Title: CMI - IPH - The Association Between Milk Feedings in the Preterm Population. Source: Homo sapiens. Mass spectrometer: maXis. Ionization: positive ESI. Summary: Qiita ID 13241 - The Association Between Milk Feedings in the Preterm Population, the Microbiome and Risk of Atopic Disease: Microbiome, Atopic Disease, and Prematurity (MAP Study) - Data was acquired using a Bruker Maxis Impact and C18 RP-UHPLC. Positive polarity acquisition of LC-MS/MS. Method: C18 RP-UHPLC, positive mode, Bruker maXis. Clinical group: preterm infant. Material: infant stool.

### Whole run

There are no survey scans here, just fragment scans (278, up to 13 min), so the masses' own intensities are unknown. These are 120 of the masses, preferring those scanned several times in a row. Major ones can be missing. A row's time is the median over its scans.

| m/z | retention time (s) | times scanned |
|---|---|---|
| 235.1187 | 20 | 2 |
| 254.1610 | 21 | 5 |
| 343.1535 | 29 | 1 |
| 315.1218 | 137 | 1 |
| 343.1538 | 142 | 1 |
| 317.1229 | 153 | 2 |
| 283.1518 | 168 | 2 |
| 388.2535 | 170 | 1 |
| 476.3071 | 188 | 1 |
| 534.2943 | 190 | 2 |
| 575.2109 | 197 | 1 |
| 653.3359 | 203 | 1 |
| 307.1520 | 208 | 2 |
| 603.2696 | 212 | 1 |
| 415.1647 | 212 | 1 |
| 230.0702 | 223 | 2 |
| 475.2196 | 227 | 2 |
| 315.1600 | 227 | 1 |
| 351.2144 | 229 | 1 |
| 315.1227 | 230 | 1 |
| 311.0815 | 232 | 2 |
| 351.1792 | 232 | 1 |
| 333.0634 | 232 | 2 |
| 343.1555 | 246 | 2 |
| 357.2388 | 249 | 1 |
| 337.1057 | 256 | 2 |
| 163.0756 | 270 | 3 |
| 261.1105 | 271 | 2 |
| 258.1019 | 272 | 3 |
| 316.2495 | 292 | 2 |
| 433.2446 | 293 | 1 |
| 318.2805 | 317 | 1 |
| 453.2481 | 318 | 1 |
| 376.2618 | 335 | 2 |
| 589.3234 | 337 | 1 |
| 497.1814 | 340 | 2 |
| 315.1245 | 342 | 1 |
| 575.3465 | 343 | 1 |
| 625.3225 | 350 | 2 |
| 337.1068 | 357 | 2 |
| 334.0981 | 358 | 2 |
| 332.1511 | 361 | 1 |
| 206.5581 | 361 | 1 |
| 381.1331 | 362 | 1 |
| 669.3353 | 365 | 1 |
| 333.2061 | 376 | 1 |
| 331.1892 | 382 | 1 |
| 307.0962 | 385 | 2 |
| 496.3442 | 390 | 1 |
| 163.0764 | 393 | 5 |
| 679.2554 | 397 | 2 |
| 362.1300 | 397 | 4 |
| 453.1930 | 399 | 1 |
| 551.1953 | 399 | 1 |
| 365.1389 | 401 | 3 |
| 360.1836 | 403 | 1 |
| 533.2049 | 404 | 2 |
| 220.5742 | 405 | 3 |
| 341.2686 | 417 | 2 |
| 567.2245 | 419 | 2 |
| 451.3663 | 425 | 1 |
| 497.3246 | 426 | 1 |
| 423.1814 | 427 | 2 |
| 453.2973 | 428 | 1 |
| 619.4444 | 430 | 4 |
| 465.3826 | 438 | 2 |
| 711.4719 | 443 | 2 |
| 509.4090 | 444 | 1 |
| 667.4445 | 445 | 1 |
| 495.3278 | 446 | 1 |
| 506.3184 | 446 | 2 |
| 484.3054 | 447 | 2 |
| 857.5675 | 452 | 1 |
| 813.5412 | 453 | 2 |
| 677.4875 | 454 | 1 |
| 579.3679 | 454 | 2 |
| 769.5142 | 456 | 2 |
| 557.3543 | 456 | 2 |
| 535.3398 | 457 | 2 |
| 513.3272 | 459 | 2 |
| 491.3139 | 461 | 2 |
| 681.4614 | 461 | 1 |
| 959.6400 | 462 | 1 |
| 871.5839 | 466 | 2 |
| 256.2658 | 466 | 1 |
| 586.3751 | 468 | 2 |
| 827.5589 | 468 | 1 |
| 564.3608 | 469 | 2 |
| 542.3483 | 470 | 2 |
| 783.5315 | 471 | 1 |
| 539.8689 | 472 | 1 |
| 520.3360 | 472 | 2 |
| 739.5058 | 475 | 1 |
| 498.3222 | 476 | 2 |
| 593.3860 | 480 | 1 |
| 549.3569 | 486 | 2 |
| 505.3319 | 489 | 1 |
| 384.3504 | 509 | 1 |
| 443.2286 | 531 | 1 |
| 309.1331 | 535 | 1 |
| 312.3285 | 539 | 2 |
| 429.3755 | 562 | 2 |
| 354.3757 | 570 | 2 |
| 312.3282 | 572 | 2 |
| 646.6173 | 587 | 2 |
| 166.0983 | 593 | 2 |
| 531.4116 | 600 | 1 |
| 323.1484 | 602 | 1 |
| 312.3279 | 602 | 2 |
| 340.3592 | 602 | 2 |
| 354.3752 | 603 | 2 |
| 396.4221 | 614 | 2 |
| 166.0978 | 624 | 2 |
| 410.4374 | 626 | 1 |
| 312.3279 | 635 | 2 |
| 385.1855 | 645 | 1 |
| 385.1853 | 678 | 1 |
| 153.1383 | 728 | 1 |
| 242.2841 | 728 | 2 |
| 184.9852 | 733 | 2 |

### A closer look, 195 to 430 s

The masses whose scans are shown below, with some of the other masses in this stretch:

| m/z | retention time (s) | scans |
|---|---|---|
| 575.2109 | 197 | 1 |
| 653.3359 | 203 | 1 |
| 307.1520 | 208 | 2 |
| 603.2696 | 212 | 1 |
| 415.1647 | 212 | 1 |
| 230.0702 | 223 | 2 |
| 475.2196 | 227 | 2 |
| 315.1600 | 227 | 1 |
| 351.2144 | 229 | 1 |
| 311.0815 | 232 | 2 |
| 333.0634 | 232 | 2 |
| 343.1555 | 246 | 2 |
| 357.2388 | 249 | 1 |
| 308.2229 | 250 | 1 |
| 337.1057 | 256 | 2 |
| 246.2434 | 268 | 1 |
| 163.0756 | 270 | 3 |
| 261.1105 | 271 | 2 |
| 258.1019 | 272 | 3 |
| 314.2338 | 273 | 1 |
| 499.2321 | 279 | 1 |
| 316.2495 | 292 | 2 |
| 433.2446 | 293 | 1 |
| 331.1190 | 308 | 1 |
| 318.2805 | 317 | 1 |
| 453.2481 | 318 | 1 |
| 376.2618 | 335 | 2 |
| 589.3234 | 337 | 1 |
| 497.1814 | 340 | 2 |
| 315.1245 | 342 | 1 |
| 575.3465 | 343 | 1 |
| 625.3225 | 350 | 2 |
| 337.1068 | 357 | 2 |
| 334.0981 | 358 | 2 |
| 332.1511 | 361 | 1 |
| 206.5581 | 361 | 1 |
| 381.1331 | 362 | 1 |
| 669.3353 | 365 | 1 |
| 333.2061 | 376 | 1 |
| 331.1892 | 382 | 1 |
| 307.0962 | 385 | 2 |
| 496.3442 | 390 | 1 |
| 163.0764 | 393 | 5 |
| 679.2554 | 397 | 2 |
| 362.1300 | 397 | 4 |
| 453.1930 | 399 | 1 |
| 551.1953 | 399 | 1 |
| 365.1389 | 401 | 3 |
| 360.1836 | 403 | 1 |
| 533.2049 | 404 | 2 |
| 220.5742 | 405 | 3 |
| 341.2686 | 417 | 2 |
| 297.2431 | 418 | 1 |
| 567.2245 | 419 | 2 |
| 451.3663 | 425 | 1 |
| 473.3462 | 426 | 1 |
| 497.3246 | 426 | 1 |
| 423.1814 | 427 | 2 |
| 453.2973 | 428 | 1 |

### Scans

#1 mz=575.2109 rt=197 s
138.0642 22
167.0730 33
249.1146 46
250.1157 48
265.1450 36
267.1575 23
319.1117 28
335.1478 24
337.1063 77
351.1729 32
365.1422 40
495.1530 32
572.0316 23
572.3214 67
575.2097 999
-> Ion formula probably C27H36NaO12+. The call may need more than this one scan.
Assigned peaks:
265.1450 = C15H21O4+
337.1063 = C18H18NaO5+
495.1530 = C23H27O12+
575.2097 = C27H36NaO12+ (precursor)
Candidates for C27H36O12 [M+Na]+, with the chance of each:
0.16 Lyoniside, COc1cc(C2c3c(cc(OC)c(O)c3OC)CC(CO)C2COC2OCC(O)C(O)C2O)cc(OC)c1O
0.03 COc1cc(C2c3c(cc(OC)c(OC4OCC(O)C(O)C4O)c3OC)CC(CO)C2CO)cc(OC)c1O
0.81 something else

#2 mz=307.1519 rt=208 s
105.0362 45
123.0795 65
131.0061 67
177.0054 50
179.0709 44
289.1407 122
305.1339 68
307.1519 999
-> Ion formula C15H24NaO5+; adduct and structure open.
Assigned peaks:
123.0795 = C8H11O+
179.0709 = C10H11O3+
289.1407 = C15H22NaO4+
307.1519 = C15H24NaO5+ (precursor)

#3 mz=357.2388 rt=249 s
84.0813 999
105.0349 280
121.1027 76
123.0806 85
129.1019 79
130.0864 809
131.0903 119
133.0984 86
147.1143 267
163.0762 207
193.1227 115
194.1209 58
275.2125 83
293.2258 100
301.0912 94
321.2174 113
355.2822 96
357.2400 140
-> C18H33N2O5+; most likely C18H32N2O5 as [M+H]+. No structure assigned. Class: Carboxylic acids and derivatives.
Assigned peaks:
84.0813 = C5H10N+
123.0806 = C8H11O+
129.1019 = C6H13N2O+
130.0864 = C6H12NO2+
163.0762 = C10H11O2+
193.1227 = C12H17O2+
275.2125 = C17H27N2O+
321.2174 = C18H29N2O3+
357.2400 = C18H33N2O5+ (precursor)

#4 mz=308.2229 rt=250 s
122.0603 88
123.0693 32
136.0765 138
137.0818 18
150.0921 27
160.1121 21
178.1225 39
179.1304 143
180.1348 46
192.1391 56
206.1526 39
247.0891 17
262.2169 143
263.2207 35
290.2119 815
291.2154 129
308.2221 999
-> C18H30NO3+; most likely C18H29NO3 as [M+H]+. No structure assigned. Class: Pyridines and derivatives.
Assigned peaks:
122.0603 = C7H8NO+
136.0765 = C8H10NO+
178.1225 = C11H16NO+
179.1304 = C11H17NO+•
192.1391 = C12H18NO+
206.1526 = C13H20NO+
262.2169 = C17H28NO+
290.2119 = C18H28NO2+
308.2221 = C18H30NO3+ (precursor)

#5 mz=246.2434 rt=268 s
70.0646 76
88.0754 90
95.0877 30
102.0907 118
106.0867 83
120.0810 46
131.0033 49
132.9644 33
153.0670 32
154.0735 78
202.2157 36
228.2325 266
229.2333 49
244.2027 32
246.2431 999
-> Ion formula C14H32NO2+; adduct and structure open.
Assigned peaks:
202.2157 = C12H28NO+
228.2325 = C14H30NO+
246.2431 = C14H32NO2+ (precursor)

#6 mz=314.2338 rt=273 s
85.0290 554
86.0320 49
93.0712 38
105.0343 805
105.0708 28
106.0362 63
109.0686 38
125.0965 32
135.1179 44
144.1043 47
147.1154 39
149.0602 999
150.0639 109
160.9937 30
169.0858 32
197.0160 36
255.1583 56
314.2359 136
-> Ion formula C17H32NO4+; adduct and structure open. Class: Fatty Acyls. A better scan would help confirm this.
Assigned peaks:
85.0290 = C4H5O2+
105.0343 = C7H5O+
135.1179 = C10H15+
149.0602 = C9H9O2+
255.1583 = C14H23O4+
314.2359 = C17H32NO4+ (precursor)

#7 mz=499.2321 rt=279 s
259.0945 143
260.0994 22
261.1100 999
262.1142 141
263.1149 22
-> Ion formula C26H36NaO8+; adduct and structure open.
Assigned peaks:
259.0945 = C13H16NaO4+
261.1100 = C13H18NaO4+

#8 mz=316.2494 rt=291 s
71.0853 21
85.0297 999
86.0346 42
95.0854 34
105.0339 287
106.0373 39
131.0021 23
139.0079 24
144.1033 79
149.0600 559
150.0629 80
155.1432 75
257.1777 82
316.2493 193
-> Ion formula C17H34NO4+; adduct and structure open. A better scan would help confirm this.

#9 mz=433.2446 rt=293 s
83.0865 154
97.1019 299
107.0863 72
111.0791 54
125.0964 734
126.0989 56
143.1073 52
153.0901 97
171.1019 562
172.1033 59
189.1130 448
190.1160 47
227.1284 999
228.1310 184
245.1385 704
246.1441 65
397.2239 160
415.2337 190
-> Ion formula probably C21H37O9+.
Assigned peaks:
83.0865 = C6H11+
97.1019 = C7H13+
107.0863 = C8H11+
125.0964 = C8H13O+
143.1073 = C8H15O2+
153.0901 = C9H13O2+
171.1019 = C9H15O3+
189.1130 = C9H17O4+
227.1284 = C12H19O4+
245.1385 = C12H21O5+
397.2239 = C21H33O7+
415.2337 = C21H35O8+

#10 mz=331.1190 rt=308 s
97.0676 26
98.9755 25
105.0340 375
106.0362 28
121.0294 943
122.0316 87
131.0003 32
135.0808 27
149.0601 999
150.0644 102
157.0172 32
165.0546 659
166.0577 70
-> C18H19O6+; most likely C18H18O6 as [M+H]+. No structure assigned.
Assigned peaks:
105.0340 = C7H5O+
121.0294 = C7H5O2+
149.0601 = C9H9O2+
165.0546 = C9H9O3+
Candidates for C18H18O6 [M+H]+, with the chance of each:
0.17 O=C(OCCOCCOC(=O)c1ccc(O)cc1)c1ccccc1 (in silico)
0.06 O=C(OCCOCCOC(=O)c1ccccc1O)c1ccccc1 (in silico)
0.77 something else

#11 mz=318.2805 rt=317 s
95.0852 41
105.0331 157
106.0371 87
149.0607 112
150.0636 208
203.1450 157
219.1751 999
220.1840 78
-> Formula candidates: C21H36NO+, score 0.42. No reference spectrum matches.

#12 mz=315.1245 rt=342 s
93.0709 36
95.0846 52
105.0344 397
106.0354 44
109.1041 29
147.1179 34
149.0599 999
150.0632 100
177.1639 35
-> Likely Diethylene glycol dibenzoate, O=C(OCCOCCOC(=O)c1ccccc1)c1ccccc1 (C18H18O5, [M+H]+).
Assigned peaks:
95.0846 = C7H11+
105.0344 = C7H5O+ benzoyl
149.0599 = C9H9O2+
Candidates for C18H18O5 [M+H]+, with the chance of each:
0.84 Diethylene glycol dibenzoate, O=C(OCCOCCOC(=O)c1ccccc1)c1ccccc1
0.16 something else

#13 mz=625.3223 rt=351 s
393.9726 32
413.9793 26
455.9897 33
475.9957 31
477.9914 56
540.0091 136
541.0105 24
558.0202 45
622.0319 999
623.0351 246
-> Ion formula probably C30H50NaO12+. This ion alone may not settle the call. Some main peaks are unassigned, so the spectrum may be mixed.

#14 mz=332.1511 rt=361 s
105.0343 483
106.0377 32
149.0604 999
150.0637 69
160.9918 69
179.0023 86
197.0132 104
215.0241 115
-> Diethylene glycol dibenzoate, O=C(OCCOCCOC(=O)c1ccccc1)c1ccccc1; C18H18O5, [M+NH4]+. No standard was run. Class: Benzene and substituted derivatives.
Assigned peaks:
105.0343 = C7H5O+ benzoyl
149.0604 = C9H9O2+
Candidates for C18H18O5 [M+NH4]+, with the chance of each:
0.92 Diethylene glycol dibenzoate, O=C(OCCOCCOC(=O)c1ccccc1)c1ccccc1
0.08 something else

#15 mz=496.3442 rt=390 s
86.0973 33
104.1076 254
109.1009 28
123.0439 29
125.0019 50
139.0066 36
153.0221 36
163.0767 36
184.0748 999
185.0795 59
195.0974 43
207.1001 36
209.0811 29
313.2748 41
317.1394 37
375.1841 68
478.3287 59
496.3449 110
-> Ion formula C24H51NO7P+; adduct and structure open.
Assigned peaks:
104.1076 = C5H14NO+
184.0748 = C12H10NO+
313.2748 = C19H37O3+
478.3287 = C24H49NO6P+
496.3449 = C24H51NO7P+ (precursor)

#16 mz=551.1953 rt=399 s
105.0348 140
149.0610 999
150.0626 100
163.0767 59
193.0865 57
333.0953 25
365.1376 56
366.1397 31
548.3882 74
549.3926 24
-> Ion formula probably C30H31O10+. A better scan would help confirm this.

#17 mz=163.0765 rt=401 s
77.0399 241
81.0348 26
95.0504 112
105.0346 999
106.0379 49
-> Ion formula probably C10H11O2+. A better scan would help confirm this.

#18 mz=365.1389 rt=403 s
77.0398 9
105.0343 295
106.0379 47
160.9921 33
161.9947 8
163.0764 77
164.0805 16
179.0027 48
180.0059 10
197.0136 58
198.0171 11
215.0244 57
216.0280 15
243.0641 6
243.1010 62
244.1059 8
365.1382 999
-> [M+Na]+ of C20H22O5; best candidate, uncertain: Di(propylene glycol) dibenzoate, CC(COCC(C)OC(=O)c1ccccc1)OC(=O)c1ccccc1. Class: Benzene and substituted derivatives.
Assigned peaks:
105.0343 = C7H5O+
163.0764 = C10H11O2+
243.1010 = C15H15O3+
365.1382 = C20H22NaO5+ (precursor)
Candidates for C20H22O5 [M+Na]+, with the chance of each:
0.55 Di(propylene glycol) dibenzoate, CC(COCC(C)OC(=O)c1ccccc1)OC(=O)c1ccccc1
0.16 2-(2-benzoyloxypropoxy)propyl benzoate, CC(COC(=O)c1ccccc1)OCC(C)OC(=O)c1ccccc1
0.07 2-(1-benzoyloxypropan-2-yloxy)propyl benzoate, CC(COC(=O)c1ccccc1)OC(C)COC(=O)c1ccccc1
0.22 something else

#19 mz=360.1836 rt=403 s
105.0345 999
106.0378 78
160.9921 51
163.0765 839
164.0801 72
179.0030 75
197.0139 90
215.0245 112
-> Appears at about the same time as scan 18, and together they fit one molecule, C20H22O5, as [M+Na]+ there and [M+NH4]+ here. [M+NH4]+ of C20H22O5; best candidate, uncertain: Di(propylene glycol) dibenzoate, CC(COCC(C)OC(=O)c1ccccc1)OC(=O)c1ccccc1. Class: Benzene and substituted derivatives.
Assigned peaks:
105.0345 = C7H5O+
Candidates for C20H22O5 [M+NH4]+, with the chance of each:
0.62 Di(propylene glycol) dibenzoate, CC(COCC(C)OC(=O)c1ccccc1)OC(=O)c1ccccc1
0.14 2-(2-benzoyloxypropoxy)propyl benzoate, CC(COC(=O)c1ccccc1)OCC(C)OC(=O)c1ccccc1
0.06 2-(1-benzoyloxypropan-2-yloxy)propyl benzoate, CC(COC(=O)c1ccccc1)OC(C)COC(=O)c1ccccc1
0.04 3-(3-benzoyloxypropoxy)propyl benzoate, O=C(OCCCOCCCOC(=O)c1ccccc1)c1ccccc1
0.14 something else

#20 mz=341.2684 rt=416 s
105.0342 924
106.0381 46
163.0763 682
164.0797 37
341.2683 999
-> Formula candidates: C20H37O4+, score 0.83. If right, neutral C20H36O4, [M+H]+. Assuming C20H37O4+: assigned product ions: 163.0763 C10H11O2+, 105.0342 C7H5O+. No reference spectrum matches.

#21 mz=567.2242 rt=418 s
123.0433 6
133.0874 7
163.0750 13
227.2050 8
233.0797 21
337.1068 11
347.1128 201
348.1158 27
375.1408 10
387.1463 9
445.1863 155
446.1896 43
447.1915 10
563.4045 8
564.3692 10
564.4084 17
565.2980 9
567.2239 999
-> Ion formula probably C29H36NaO10+. A better scan would help confirm this.
Assigned peaks:
163.0750 = C10H11O2+
347.1128 = C18H19O7+
375.1408 = C18H24NaO7+
387.1463 = C21H23O7+
567.2239 = C29H36NaO10+ (precursor)

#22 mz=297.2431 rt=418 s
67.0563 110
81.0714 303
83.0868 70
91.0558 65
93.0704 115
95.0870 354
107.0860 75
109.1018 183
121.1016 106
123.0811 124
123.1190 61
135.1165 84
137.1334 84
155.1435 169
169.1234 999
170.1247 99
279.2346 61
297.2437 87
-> Ion formula C18H33O3+; adduct and structure open.
Assigned peaks:
93.0704 = C7H9+
107.0860 = C8H11+
109.1018 = C8H13+
121.1016 = C9H13+
123.0811 = C8H11O+
135.1165 = C10H15+
137.1334 = C10H17+
155.1435 = C10H19O+
169.1234 = C10H17O2+
297.2437 = C18H33O3+ (precursor)

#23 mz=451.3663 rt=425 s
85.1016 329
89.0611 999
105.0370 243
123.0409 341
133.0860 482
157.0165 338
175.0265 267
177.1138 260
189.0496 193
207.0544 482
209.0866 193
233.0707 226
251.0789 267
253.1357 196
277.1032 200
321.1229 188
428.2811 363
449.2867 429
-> Ion formula probably C24H51O7+. A better scan would help confirm this.

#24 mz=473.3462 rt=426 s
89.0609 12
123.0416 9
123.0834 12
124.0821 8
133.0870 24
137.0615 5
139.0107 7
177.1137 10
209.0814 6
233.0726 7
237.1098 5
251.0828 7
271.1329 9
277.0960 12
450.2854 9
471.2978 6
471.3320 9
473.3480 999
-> Ion formula probably C24H50NaO7+. This ion alone may not settle the call.

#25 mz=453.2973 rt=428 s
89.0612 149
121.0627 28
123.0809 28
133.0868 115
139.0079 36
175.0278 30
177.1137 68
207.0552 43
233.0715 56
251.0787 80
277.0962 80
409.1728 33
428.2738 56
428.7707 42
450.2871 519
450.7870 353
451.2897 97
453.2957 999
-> By mass alone: 133.0868 C6H13O3+, 123.0809 C8H11O+. Possible markers: 133.0868 (polyethylene glycol unit). No formula scored well. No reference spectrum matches.

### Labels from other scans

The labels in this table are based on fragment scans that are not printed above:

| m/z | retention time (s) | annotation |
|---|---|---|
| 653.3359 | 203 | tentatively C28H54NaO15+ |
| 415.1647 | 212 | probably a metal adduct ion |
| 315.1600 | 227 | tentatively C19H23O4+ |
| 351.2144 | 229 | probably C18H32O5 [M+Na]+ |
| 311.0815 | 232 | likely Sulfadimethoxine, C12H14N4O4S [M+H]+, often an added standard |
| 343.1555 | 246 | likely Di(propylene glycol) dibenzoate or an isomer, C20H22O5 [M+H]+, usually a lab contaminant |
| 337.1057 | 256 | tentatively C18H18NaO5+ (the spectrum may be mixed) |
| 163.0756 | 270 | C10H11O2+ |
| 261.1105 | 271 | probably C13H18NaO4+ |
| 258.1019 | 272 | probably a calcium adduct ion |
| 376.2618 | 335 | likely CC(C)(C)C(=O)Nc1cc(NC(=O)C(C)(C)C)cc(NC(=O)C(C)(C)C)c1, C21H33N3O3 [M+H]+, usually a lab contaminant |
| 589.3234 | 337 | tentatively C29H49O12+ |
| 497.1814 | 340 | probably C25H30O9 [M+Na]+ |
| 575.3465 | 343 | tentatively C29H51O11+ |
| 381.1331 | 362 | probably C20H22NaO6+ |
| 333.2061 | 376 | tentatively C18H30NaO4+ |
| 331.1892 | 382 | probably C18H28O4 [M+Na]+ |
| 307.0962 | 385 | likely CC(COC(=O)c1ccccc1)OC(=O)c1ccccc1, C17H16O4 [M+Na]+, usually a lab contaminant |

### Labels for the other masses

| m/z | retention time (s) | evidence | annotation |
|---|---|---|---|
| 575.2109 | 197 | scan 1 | tentatively C27H36NaO12+ |
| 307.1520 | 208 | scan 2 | C15H24NaO5+ |
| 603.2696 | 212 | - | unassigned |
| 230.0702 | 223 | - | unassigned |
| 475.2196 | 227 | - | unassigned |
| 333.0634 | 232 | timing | probably [M+Na]+ of the molecule that gives 311.0815 (likely Sulfadimethoxine), often an added standard |
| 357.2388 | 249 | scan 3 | probably C18H32N2O5 [M+H]+ |
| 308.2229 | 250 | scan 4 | probably C18H29NO3 [M+H]+ |
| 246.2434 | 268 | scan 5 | C14H32NO2+ |
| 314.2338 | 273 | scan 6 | probably C17H32NO4+ |
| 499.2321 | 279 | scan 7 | C26H36NaO8+ |
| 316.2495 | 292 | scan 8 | probably C17H34NO4+ |
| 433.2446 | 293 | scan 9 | tentatively C21H37O9+ |
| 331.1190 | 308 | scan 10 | probably C18H18O6 [M+H]+ |
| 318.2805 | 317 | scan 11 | unassigned |
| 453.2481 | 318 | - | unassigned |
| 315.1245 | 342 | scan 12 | likely Diethylene glycol dibenzoate, C18H18O5 [M+H]+, usually a lab contaminant |
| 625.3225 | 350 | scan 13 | tentatively C30H50NaO12+ (the spectrum may be mixed) |
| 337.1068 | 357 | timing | probably [M+Na]+ of the molecule that gives 332.1511 (Diethylene glycol dibenzoate), usually a lab contaminant |
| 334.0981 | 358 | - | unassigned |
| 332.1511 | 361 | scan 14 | Diethylene glycol dibenzoate, C18H18O5 [M+NH4]+, usually a lab contaminant |
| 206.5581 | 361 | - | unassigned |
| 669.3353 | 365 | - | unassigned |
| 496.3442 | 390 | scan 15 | C24H51NO7P+ |
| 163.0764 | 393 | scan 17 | tentatively C10H11O2+ |
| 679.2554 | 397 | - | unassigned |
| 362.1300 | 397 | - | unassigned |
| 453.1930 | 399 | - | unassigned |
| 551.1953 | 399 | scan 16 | tentatively C30H31O10+ |
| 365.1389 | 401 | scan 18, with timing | probably [M+Na]+ of the molecule that gives 360.1836 (tentatively Di(propylene glycol) dibenzoate), usually a lab contaminant |
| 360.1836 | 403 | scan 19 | tentatively Di(propylene glycol) dibenzoate, C20H22O5 [M+NH4]+, usually a lab contaminant |
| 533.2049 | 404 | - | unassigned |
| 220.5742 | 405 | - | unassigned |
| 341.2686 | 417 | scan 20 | unassigned |
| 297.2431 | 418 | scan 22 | C18H33O3+ |
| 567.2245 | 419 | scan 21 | tentatively C29H36NaO10+ |
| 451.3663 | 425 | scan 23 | tentatively C24H51O7+ |
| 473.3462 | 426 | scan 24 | tentatively C24H50NaO7+ |
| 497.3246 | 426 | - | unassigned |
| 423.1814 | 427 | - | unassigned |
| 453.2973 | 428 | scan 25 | unassigned |

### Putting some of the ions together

- At 232 s, 2 masses probably come from one molecule, likely Sulfadimethoxine (C12H14N4O4S), often an added standard: 311.0815 [M+H]+ and 333.0634 [M+Na]+.
- At 361 s, 2 masses probably come from one molecule, Diethylene glycol dibenzoate (C18H18O5), usually a lab contaminant: 332.1511 [M+NH4]+ and 337.1068 [M+Na]+.
- At 403 s, 2 masses probably come from one molecule, tentatively Di(propylene glycol) dibenzoate (C20H22O5), usually a lab contaminant: 360.1836 [M+NH4]+ and 365.1389 [M+Na]+.